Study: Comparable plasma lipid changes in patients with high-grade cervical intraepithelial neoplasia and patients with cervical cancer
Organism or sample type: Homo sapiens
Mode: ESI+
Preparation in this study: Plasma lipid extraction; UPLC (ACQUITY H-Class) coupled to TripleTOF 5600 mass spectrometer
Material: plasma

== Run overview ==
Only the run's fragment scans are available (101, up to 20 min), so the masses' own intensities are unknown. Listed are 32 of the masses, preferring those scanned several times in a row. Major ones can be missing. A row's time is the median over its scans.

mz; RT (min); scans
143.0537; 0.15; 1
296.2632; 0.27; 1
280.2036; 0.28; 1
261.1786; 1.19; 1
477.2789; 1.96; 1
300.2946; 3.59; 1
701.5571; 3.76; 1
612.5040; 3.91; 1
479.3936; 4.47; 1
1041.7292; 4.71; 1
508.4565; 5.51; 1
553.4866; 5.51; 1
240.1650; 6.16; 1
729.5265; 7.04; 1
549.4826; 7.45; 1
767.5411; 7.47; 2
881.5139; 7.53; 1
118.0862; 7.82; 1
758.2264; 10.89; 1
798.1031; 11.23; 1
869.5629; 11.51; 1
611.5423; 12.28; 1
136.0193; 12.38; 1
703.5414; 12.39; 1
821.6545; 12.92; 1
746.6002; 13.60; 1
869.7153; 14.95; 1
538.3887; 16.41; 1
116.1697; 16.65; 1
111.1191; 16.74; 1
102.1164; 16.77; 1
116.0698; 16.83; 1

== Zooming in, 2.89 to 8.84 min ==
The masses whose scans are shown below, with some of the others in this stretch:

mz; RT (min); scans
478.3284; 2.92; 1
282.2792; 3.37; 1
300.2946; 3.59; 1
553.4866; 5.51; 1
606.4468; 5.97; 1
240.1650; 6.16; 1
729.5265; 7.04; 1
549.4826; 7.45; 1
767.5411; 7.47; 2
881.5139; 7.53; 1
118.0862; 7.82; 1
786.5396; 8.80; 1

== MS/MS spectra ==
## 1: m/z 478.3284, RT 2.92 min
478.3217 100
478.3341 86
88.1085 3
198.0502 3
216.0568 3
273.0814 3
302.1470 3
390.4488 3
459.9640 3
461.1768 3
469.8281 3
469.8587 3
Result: Best ion formula, uncertain: C24H49NO6P+. This ion alone may not settle the call.

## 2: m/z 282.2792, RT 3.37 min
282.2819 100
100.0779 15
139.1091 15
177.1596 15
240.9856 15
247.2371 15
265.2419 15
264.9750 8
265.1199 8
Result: Best ion formula, uncertain: C18H36NO+. The call may need more than this one scan.

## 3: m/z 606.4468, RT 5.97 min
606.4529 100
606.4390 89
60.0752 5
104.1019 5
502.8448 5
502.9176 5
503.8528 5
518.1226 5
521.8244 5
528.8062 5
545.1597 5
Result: Best ion formula, uncertain: C32H65NO7P+. A better scan would help confirm this.

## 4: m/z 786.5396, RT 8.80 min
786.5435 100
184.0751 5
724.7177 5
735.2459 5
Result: A weak lead: PC 38:7, C46H78NO8P, [M+H-H2O]+. (p = 0.64)

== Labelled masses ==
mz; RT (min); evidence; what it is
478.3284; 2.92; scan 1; tentatively C24H49NO6P+
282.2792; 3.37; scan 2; tentatively C18H36NO+
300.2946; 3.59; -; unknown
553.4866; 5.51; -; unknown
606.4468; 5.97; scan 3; tentatively C32H65NO7P+
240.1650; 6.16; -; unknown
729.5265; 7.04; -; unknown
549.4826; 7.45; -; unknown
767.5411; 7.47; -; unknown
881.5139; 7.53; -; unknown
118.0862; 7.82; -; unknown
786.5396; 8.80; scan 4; tentatively PC 38:7, C46H78NO8P [M+H-H2O]+